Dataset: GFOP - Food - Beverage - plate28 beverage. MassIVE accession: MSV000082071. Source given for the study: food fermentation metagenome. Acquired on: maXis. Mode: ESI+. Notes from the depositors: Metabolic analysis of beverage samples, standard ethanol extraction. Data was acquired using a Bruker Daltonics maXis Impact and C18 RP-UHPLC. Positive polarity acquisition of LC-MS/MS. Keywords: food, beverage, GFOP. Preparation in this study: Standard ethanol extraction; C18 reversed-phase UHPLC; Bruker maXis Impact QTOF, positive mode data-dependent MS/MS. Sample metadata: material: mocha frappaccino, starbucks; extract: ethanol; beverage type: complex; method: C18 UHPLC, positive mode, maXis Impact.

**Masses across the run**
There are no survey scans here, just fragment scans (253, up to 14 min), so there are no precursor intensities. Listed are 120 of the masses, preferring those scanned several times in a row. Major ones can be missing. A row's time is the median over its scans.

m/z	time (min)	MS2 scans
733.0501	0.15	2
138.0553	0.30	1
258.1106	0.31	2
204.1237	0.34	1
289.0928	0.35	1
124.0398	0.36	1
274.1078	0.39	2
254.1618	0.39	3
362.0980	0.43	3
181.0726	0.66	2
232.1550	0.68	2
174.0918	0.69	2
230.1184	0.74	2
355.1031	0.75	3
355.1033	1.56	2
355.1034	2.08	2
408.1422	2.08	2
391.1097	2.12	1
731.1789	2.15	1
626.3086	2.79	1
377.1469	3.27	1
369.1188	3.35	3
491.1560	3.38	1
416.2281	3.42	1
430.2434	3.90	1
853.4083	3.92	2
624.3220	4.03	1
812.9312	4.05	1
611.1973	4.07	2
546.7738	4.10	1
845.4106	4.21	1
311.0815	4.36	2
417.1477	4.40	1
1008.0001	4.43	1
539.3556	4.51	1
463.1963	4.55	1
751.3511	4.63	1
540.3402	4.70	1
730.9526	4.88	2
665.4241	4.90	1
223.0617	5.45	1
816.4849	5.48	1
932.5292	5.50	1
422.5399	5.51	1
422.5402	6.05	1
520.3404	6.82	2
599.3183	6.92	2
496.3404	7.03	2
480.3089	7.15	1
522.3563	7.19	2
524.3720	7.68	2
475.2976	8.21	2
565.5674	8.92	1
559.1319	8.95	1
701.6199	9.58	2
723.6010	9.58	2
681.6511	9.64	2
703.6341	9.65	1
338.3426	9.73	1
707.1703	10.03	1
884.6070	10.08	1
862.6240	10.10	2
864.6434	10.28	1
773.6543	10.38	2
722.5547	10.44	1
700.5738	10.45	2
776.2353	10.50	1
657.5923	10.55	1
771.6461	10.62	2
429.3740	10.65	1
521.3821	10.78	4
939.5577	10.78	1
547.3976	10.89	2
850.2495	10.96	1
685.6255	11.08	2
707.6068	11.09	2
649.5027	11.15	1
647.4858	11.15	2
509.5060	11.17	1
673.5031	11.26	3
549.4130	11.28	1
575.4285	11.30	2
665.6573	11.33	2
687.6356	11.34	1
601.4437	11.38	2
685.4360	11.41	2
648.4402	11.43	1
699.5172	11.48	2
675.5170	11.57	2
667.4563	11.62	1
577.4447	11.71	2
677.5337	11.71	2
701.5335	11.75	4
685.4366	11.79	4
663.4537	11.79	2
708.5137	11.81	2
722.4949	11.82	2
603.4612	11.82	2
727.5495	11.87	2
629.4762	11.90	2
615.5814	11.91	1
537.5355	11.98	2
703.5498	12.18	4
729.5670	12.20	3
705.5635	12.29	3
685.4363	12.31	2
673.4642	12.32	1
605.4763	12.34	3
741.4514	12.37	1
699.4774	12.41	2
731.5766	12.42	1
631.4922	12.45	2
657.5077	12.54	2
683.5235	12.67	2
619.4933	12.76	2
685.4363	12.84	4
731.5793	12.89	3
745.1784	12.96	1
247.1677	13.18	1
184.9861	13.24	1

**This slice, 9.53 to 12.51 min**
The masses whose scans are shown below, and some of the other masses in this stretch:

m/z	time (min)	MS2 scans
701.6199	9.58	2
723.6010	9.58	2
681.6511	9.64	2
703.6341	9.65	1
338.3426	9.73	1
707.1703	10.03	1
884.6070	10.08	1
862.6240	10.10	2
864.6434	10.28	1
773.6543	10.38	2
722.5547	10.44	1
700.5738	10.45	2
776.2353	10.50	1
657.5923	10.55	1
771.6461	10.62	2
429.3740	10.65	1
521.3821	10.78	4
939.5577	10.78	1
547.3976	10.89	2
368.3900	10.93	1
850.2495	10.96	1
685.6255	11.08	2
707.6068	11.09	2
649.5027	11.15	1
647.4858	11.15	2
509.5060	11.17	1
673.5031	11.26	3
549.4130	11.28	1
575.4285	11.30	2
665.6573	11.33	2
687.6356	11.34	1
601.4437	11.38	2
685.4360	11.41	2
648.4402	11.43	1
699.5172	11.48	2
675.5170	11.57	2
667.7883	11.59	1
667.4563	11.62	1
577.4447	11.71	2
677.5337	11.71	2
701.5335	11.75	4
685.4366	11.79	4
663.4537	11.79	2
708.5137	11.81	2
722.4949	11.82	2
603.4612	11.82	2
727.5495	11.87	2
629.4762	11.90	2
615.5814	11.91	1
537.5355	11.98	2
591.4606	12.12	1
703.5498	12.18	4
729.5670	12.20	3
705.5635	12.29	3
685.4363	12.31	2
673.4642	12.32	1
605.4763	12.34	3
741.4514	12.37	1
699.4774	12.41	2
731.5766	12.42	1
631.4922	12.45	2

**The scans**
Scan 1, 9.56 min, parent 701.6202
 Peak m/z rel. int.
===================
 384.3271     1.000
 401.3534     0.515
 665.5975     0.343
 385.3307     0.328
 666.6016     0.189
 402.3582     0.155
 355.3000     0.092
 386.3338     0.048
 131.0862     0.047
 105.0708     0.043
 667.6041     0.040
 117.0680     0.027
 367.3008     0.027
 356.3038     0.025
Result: Ion formula probably C44H81N2O4+.
Assigned peaks: 105.0708 = C8H9+; 131.0862 = C10H11+; 355.3000 = C25H39O+; 384.3271 = C26H42NO+; 401.3534 = C26H45N2O+; 665.5975 = C44H77N2O2+
Possible structures for C44H80N2O4 [M+H]+ (probability): CCCCCCC(O)CCCCCCCCCCC(=O)NCc1cccc(CNC(=O)CCCCCCCCCCC(O)CCCCCC)c1, p=0.28; CCCCCCC(O)CCCCCCCCCCC(=O)NCc1ccc(CNC(=O)CCCCCCCCCCC(O)CCCCCC)cc1, p=0.17; CCCCCCCC(O)CCCCCCCCCC(=O)NCc1cccc(CNC(=O)CCCCCCCCCC(O)CCCCCCC)c1, p=0.03; none of these, p=0.52

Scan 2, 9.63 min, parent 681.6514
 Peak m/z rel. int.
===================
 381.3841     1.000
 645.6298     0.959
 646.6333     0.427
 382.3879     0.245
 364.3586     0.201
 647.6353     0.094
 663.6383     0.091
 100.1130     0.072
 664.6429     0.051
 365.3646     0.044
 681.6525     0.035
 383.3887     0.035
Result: Tentatively CCCCCCC(O)CCCCCCCCCCC(=O)NCCCCCCNC(=O)CCCCCCCCCCC(O)CCCCCC or a related isomer (C42H84N2O4, [M+H]+). Class: Fatty Acyls.
Assigned peaks: 100.1130 = C6H14N+; 364.3586 = C24H46NO+; 381.3841 = C24H49N2O+; 645.6298 = C42H81N2O2+; 681.6525 = C42H85N2O4+ precursor

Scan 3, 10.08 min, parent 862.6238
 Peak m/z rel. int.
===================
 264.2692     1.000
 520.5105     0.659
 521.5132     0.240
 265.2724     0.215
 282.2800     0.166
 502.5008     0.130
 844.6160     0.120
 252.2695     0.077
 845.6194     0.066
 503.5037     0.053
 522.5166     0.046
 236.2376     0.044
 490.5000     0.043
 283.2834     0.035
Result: Hex2Cer 18:1;O2/16:0, C46H87NO13, [M+H]+ (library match).
Assigned peaks: 252.2695 = C17H34N+; 264.2692 = C18H34N+; 282.2800 = C18H36NO+; 490.5000 = C33H64NO+; 502.5008 = C34H64NO+; 520.5105 = C34H66NO2+; 844.6160 = C46H86NO12+

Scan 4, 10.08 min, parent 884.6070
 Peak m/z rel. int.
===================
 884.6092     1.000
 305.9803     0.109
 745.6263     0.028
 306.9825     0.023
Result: Comes out with scan 3, and together they fit one molecule, C46H87NO13, as [M+H]+ there and [M+Na]+ here. So this ion is probably C46H87NNaO13+.

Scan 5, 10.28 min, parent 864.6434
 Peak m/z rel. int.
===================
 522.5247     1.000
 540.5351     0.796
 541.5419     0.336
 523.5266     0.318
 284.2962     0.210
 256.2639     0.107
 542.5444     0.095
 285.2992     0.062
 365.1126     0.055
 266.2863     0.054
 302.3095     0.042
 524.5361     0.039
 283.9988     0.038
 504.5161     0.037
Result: A weak lead: Hex2Cer 34:0;O2, C46H89NO13, [M+H]+.
Assigned peaks: 256.2639 = C16H34NO+; 266.2863 = C18H36N+; 284.2962 = C18H38NO+; 522.5247 = C34H68NO2+; 540.5351 = C34H70NO3+

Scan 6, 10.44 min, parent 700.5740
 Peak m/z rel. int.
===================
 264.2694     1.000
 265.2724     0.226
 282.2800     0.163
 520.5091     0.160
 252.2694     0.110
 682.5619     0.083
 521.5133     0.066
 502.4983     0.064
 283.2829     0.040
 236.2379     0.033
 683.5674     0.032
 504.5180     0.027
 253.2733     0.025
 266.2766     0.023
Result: Level 3: HexCer 18:1;O2/16:0 | C40H77NO8 | [M+H]+.
Assigned peaks: 252.2694 = C17H34N+; 264.2694 = C18H34N+; 282.2800 = C18H36NO+; 502.4983 = C34H64NO+; 520.5091 = C34H66NO2+; 682.5619 = C40H76NO7+

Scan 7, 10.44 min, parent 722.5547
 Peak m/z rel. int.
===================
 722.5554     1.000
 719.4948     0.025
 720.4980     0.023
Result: Appears at about the same time as scan 6, and the two masses fit one molecule, C40H77NO8, as [M+H]+ there and [M+Na]+ here. So this ion is probably C40H77NNaO8+.

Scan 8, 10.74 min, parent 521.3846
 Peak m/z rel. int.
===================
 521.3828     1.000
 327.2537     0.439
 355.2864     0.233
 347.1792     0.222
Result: Ion formula probably C29H54NaO6+.
Assigned peaks: 355.2864 = C21H39O4+; 521.3828 = C29H54NaO6+ precursor

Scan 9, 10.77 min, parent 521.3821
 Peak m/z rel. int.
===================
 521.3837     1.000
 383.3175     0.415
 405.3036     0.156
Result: Ion formula probably C29H54NaO6+.
Assigned peaks: 383.3175 = C23H43O4+; 521.3837 = C29H54NaO6+ precursor

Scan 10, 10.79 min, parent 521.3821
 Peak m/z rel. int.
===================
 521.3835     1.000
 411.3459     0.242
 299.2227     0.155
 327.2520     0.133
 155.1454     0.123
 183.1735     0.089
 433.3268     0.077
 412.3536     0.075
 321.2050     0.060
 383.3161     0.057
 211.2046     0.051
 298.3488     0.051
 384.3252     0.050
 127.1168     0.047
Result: Ion formula probably C29H54NaO6+.
Assigned peaks: 299.2227 = C17H31O4+; 321.2050 = C17H30NaO4+; 327.2520 = C17H36NaO4+; 411.3459 = C23H48NaO4+; 521.3835 = C29H54NaO6+ precursor

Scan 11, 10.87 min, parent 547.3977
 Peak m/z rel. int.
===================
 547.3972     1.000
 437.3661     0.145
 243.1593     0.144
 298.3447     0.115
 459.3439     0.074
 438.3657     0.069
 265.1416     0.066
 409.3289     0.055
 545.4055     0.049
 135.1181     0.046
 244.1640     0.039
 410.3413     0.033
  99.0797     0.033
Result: Ion formula probably C31H56NaO6+.
Assigned peaks: 135.1181 = C10H15+; 243.1593 = C13H23O4+; 265.1416 = C13H22NaO4+; 409.3289 = C23H46NaO4+; 437.3661 = C27H49O4+; 459.3439 = C27H48NaO4+; 547.3972 = C31H56NaO6+ precursor

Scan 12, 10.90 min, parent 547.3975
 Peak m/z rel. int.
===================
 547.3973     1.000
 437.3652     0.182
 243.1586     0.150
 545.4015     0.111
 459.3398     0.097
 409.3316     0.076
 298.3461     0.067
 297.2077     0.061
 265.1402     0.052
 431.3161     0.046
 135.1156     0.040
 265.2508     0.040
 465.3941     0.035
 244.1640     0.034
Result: Ion formula probably C31H56NaO6+.
Assigned peaks: 243.1586 = C11H24NaO4+; 265.2508 = C16H34NaO+; 297.2077 = C17H29O4+; 431.3161 = C25H44NaO4+; 437.3652 = C27H49O4+; 547.3973 = C31H56NaO6+ precursor

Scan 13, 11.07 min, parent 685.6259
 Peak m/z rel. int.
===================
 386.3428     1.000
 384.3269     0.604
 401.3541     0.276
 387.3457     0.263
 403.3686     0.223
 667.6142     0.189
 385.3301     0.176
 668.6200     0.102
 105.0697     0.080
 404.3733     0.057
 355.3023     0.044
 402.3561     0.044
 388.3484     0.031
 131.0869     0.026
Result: Ion formula probably C44H81N2O3+.
Assigned peaks: 105.0697 = C8H9+; 355.3023 = C25H39O+; 384.3269 = C26H42NO+; 386.3428 = C26H44NO+; 401.3541 = C26H45N2O+; 403.3686 = C26H47N2O+; 667.6142 = C44H79N2O2+
Possible structures for C44H80N2O3 [M+H]+ (probability): CCCCCCCCCCCCCCCCCC(=O)NCc1cccc(CNC(=O)CCCCCCCCCCC(O)CCCCCC)c1, p=0.26; none of these, p=0.74

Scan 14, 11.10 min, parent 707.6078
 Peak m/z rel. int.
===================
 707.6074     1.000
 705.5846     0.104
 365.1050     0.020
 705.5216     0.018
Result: Ion formula probably C44H84ClN2S+. A better scan would help confirm this.

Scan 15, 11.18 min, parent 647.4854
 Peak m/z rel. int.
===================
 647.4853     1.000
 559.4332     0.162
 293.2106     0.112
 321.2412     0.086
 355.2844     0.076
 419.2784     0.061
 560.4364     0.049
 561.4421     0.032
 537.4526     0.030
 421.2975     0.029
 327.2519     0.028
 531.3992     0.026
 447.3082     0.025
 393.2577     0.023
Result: Ion formula probably C37H68NaO7+.
Assigned peaks: 293.2106 = C16H30NaO3+; 321.2412 = C18H34NaO3+; 327.2519 = C17H36NaO4+; 419.2784 = C23H40NaO5+; 421.2975 = C25H41O5+; 447.3082 = C25H44NaO5+; 559.4332 = C33H60NaO5+; 647.4853 = C37H68NaO7+ precursor

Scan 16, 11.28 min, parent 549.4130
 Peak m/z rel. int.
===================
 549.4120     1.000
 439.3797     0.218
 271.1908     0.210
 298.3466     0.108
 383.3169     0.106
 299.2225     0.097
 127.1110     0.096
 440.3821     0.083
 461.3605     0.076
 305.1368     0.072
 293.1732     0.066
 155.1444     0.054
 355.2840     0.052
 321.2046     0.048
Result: Ion formula probably C31H58NaO6+.
Assigned peaks: 155.1444 = C10H19O+; 271.1908 = C15H27O4+; 293.1732 = C15H26NaO4+; 299.2225 = C17H31O4+; 321.2046 = C17H30NaO4+; 383.3169 = C23H43O4+; 461.3605 = C27H50NaO4+; 549.4120 = C31H58NaO6+ precursor

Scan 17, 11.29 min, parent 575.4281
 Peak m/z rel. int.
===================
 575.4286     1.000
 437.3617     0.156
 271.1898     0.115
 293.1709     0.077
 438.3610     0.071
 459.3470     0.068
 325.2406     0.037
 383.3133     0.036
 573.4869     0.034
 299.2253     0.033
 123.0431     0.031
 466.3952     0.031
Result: Ion formula probably C33H60NaO6+.
Assigned peaks: 123.0431 = C5H8NaO2+; 271.1898 = C13H28NaO4+; 383.3133 = C21H44NaO4+; 437.3617 = C25H50NaO4+; 459.3470 = C27H48NaO4+; 575.4286 = C33H60NaO6+ precursor

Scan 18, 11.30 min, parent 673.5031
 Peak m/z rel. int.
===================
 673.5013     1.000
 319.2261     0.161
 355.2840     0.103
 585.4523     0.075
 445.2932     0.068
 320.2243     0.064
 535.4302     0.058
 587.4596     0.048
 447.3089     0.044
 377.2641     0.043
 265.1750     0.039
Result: Ion formula probably C39H70NaO7+.
Assigned peaks: 319.2261 = C18H32NaO3+; 445.2932 = C25H42NaO5+; 447.3089 = C25H44NaO5+; 673.5013 = C39H70NaO7+ precursor

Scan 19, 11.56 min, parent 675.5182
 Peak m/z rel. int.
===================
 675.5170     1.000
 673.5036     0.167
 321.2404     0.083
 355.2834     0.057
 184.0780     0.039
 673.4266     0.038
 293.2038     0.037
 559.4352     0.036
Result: Ion formula probably C39H72NaO7+. A better scan would help confirm this.

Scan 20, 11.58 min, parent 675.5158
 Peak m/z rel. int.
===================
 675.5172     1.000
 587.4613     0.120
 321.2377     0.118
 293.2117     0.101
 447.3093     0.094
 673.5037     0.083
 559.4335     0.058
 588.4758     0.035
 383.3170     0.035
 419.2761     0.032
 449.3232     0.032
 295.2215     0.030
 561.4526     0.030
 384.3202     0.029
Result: Composition C39H72NaO7+; not identified further.

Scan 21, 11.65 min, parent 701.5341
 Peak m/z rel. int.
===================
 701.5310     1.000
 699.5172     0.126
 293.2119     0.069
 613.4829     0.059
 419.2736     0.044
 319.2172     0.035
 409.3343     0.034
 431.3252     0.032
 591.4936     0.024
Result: Ion formula probably C41H74NaO7+. A better scan would help confirm this.

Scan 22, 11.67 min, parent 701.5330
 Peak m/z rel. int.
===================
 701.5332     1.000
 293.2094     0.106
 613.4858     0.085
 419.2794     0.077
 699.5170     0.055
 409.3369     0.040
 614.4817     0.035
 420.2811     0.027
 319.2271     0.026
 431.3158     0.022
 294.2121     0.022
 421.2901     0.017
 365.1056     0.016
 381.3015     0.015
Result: Ion formula probably C41H74NaO7+.
Assigned peaks: 293.2094 = C16H30NaO3+; 381.3015 = C23H41O4+; 701.5332 = C41H74NaO7+ precursor

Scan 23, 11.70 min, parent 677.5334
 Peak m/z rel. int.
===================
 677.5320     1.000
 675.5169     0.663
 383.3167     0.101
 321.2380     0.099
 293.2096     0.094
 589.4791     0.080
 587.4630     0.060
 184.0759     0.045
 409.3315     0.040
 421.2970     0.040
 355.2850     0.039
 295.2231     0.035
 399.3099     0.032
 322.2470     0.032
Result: Ion formula probably C39H74NaO7+.

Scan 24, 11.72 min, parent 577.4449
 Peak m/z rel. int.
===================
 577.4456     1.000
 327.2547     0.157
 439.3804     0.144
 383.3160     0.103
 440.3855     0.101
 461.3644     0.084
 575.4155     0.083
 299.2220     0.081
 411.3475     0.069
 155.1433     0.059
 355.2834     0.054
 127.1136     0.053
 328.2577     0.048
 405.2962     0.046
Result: Ion formula probably C33H62NaO6+.
Assigned peaks: 155.1433 = C10H19O+; 327.2547 = C19H35O4+; 355.2834 = C19H40NaO4+; 439.3804 = C27H51O4+; 461.3644 = C27H50NaO4+; 577.4456 = C33H62NaO6+ precursor

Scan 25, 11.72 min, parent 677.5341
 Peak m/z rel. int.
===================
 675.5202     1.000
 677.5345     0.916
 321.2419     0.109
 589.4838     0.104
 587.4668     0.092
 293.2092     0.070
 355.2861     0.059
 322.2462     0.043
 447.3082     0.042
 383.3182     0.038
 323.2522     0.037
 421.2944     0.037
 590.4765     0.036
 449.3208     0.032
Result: Ion formula probably C39H74NaO7+.

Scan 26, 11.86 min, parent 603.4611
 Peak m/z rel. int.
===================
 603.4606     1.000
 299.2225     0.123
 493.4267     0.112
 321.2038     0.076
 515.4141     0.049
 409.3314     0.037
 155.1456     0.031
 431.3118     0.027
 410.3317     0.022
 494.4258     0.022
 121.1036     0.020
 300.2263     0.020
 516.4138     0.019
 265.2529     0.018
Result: Ion formula probably C35H64NaO6+.
Assigned peaks: 265.2529 = C18H33O+; 299.2225 = C17H31O4+; 321.2038 = C17H30NaO4+; 515.4141 = C33H55O4+; 603.4606 = C35H64NaO6+ precursor

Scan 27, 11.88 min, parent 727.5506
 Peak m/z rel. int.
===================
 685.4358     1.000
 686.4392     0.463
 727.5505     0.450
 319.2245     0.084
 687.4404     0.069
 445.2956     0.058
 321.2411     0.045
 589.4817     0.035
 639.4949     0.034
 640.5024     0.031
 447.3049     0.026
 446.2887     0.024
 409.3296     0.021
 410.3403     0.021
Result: Ion formula probably C43H76NaO7+. Some main peaks are unassigned, so the spectrum may be mixed.

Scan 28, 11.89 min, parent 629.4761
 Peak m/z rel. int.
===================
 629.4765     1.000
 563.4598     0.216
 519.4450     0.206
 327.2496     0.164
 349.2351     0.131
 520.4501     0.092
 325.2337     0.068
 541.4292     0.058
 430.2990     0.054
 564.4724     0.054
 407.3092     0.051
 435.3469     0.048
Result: Composition C37H66NaO6+; not identified further.

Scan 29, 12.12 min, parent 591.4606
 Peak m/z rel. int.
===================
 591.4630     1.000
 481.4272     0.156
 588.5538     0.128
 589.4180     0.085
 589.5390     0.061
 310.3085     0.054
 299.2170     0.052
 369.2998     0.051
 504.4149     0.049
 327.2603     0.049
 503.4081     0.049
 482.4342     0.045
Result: Ion formula probably C34H64NaO6+.

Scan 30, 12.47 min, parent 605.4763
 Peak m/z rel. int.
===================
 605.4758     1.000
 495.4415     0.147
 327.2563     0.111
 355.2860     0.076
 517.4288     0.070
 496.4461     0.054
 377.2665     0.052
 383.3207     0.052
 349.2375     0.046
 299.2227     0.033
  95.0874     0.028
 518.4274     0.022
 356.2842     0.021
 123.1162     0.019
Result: Ion formula probably C35H66NaO6+.
Assigned peaks: 299.2227 = C17H31O4+; 349.2375 = C19H34NaO4+; 355.2860 = C21H39O4+; 377.2665 = C21H38NaO4+; 517.4288 = C33H57O4+; 605.4758 = C35H66NaO6+ precursor

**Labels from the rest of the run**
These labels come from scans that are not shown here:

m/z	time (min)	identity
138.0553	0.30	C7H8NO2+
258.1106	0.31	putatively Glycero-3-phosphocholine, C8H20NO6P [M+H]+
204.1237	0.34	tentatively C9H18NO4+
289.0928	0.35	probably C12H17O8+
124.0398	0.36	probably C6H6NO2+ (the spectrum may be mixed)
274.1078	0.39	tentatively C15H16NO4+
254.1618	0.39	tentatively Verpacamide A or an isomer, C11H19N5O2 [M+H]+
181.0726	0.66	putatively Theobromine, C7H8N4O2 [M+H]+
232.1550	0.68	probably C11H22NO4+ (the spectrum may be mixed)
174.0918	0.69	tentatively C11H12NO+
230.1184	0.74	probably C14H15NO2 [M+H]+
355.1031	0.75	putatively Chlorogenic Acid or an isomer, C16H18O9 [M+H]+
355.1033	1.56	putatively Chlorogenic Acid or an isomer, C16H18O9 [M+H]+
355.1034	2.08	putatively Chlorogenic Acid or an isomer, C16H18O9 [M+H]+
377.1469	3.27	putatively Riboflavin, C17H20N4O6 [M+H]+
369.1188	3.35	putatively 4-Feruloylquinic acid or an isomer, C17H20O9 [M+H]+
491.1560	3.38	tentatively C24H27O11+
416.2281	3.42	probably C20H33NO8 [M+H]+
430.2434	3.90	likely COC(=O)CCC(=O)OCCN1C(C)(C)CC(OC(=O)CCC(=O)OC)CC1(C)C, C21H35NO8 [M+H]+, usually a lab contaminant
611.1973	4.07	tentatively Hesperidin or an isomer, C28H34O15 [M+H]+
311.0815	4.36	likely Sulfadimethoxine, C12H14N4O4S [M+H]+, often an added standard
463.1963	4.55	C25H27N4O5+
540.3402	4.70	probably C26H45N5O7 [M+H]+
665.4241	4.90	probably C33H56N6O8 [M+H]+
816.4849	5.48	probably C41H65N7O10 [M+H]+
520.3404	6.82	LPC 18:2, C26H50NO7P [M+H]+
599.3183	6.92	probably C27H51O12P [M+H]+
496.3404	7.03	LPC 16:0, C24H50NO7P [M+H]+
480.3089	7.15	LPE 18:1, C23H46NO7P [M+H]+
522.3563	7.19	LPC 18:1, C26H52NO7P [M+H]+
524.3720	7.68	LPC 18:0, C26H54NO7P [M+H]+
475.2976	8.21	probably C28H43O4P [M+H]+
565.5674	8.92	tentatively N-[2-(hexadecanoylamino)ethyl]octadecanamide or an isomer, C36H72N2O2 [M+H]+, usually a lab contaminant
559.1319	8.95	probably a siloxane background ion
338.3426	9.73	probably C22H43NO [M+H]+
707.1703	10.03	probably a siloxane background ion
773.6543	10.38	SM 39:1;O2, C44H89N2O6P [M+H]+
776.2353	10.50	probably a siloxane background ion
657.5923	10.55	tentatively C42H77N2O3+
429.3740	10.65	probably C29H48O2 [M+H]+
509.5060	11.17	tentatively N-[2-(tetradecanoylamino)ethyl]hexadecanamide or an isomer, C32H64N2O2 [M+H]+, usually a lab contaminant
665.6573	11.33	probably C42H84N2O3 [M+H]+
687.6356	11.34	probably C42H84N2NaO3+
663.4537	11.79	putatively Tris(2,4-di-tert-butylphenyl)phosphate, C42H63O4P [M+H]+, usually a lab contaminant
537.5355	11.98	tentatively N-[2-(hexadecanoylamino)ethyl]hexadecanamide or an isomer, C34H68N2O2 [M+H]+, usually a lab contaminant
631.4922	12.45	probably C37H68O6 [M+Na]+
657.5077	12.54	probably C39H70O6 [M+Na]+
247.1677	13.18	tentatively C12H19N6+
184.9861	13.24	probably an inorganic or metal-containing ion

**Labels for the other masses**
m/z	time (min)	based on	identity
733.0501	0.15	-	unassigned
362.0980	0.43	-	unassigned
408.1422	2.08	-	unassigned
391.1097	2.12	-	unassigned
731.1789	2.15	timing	probably [2M+Na]+ of the molecule that gives 355.1034 (putatively Chlorogenic Acid or an isomer)
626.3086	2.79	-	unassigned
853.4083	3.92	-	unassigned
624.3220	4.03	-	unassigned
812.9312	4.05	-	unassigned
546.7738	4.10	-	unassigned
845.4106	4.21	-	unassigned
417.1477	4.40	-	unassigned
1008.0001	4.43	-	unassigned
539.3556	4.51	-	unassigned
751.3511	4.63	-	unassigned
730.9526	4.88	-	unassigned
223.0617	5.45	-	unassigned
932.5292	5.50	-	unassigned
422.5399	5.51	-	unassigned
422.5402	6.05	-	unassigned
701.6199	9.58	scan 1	tentatively C44H81N2O4+
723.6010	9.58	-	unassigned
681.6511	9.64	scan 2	tentatively CCCCCCC(O)CCCCCCCCCCC(=O)NCCCCCCNC(=O)CCCCCCCCCCC(O)CCCCCC or an isomer, C42H84N2O4 [M+H]+, usually a lab contaminant
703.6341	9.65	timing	probably [M+Na]+ of the molecule that gives 681.6511 (C42H84N2O4), usually a lab contaminant
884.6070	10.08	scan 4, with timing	probably [M+Na]+ of the molecule that gives 862.6240 (putatively Hex2Cer 18:1;O2/16:0)
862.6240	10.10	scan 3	putatively Hex2Cer 18:1;O2/16:0, C46H87NO13 [M+H]+
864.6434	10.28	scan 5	tentatively Hex2Cer 34:0;O2, C46H89NO13 [M+H]+
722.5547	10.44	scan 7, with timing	probably [M+Na]+ of the molecule that gives 700.5738 (HexCer 18:1;O2/16:0)
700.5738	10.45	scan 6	HexCer 18:1;O2/16:0, C40H77NO8 [M+H]+
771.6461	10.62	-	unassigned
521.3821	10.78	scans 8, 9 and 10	tentatively C29H54NaO6+
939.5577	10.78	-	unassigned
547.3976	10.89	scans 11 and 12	tentatively C31H56NaO6+
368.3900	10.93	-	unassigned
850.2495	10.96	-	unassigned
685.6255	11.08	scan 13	tentatively C44H81N2O3+
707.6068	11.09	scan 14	tentatively C44H84ClN2S+
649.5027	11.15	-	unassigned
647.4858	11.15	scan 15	tentatively C37H68NaO7+
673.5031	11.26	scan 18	tentatively C39H70NaO7+
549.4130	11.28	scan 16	tentatively C31H58NaO6+
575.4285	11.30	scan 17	tentatively C33H60NaO6+
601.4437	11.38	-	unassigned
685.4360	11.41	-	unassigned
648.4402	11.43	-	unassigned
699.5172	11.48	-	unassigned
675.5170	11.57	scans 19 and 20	tentatively C39H72NaO7+
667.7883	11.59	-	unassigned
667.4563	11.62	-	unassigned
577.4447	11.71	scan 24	tentatively C33H62NaO6+
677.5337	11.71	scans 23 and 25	tentatively C39H74NaO7+
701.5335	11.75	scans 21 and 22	tentatively C41H74NaO7+
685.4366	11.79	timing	probably [M+Na]+ of the molecule that gives 663.4537 (putatively Tris(2,4-di-tert-butylphenyl)phosphate), usually a lab contaminant
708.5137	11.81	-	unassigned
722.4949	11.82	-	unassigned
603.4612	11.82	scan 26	tentatively C35H64NaO6+
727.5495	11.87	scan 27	tentatively C43H76NaO7+ (the spectrum may be mixed)
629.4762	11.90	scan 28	probably C37H66NaO6+
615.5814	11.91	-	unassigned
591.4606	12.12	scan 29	tentatively C34H64NaO6+
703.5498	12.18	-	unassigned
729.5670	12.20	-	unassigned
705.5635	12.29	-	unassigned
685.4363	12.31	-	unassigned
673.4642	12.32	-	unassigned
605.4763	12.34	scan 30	tentatively C35H66NaO6+
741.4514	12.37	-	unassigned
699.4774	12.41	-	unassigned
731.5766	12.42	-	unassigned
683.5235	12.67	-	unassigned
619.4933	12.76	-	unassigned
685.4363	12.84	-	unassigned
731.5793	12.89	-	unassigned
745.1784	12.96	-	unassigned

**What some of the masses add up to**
- At 2.08 min, 2 masses probably come from one molecule, putatively Chlorogenic Acid or an isomer (C16H18O9): 355.1034 [M+H]+ and 731.1789 [2M+Na]+.
- At 9.64 min, 2 masses probably come from one molecule, tentatively CCCCCCC(O)CCCCCCCCCCC(=O)NCCCCCCNC(=O)CCCCCCCCCCC(O)CCCCCC or an isomer (C42H84N2O4), usually a lab contaminant: 681.6511 [M+H]+ and 703.6341 [M+Na]+.
- At 10.10 min, 2 masses probably come from one molecule, putatively Hex2Cer 18:1;O2/16:0 (C46H87NO13): 862.6240 [M+H]+ and 884.6070 [M+Na]+.
- At 10.45 min, 2 masses probably come from one molecule, HexCer 18:1;O2/16:0 (C40H77NO8): 700.5738 [M+H]+ and 722.5547 [M+Na]+.
- At 11.79 min, 2 masses probably come from one molecule, putatively Tris(2,4-di-tert-butylphenyl)phosphate (C42H63O4P), usually a lab contaminant: 663.4537 [M+H]+ and 685.4366 [M+Na]+.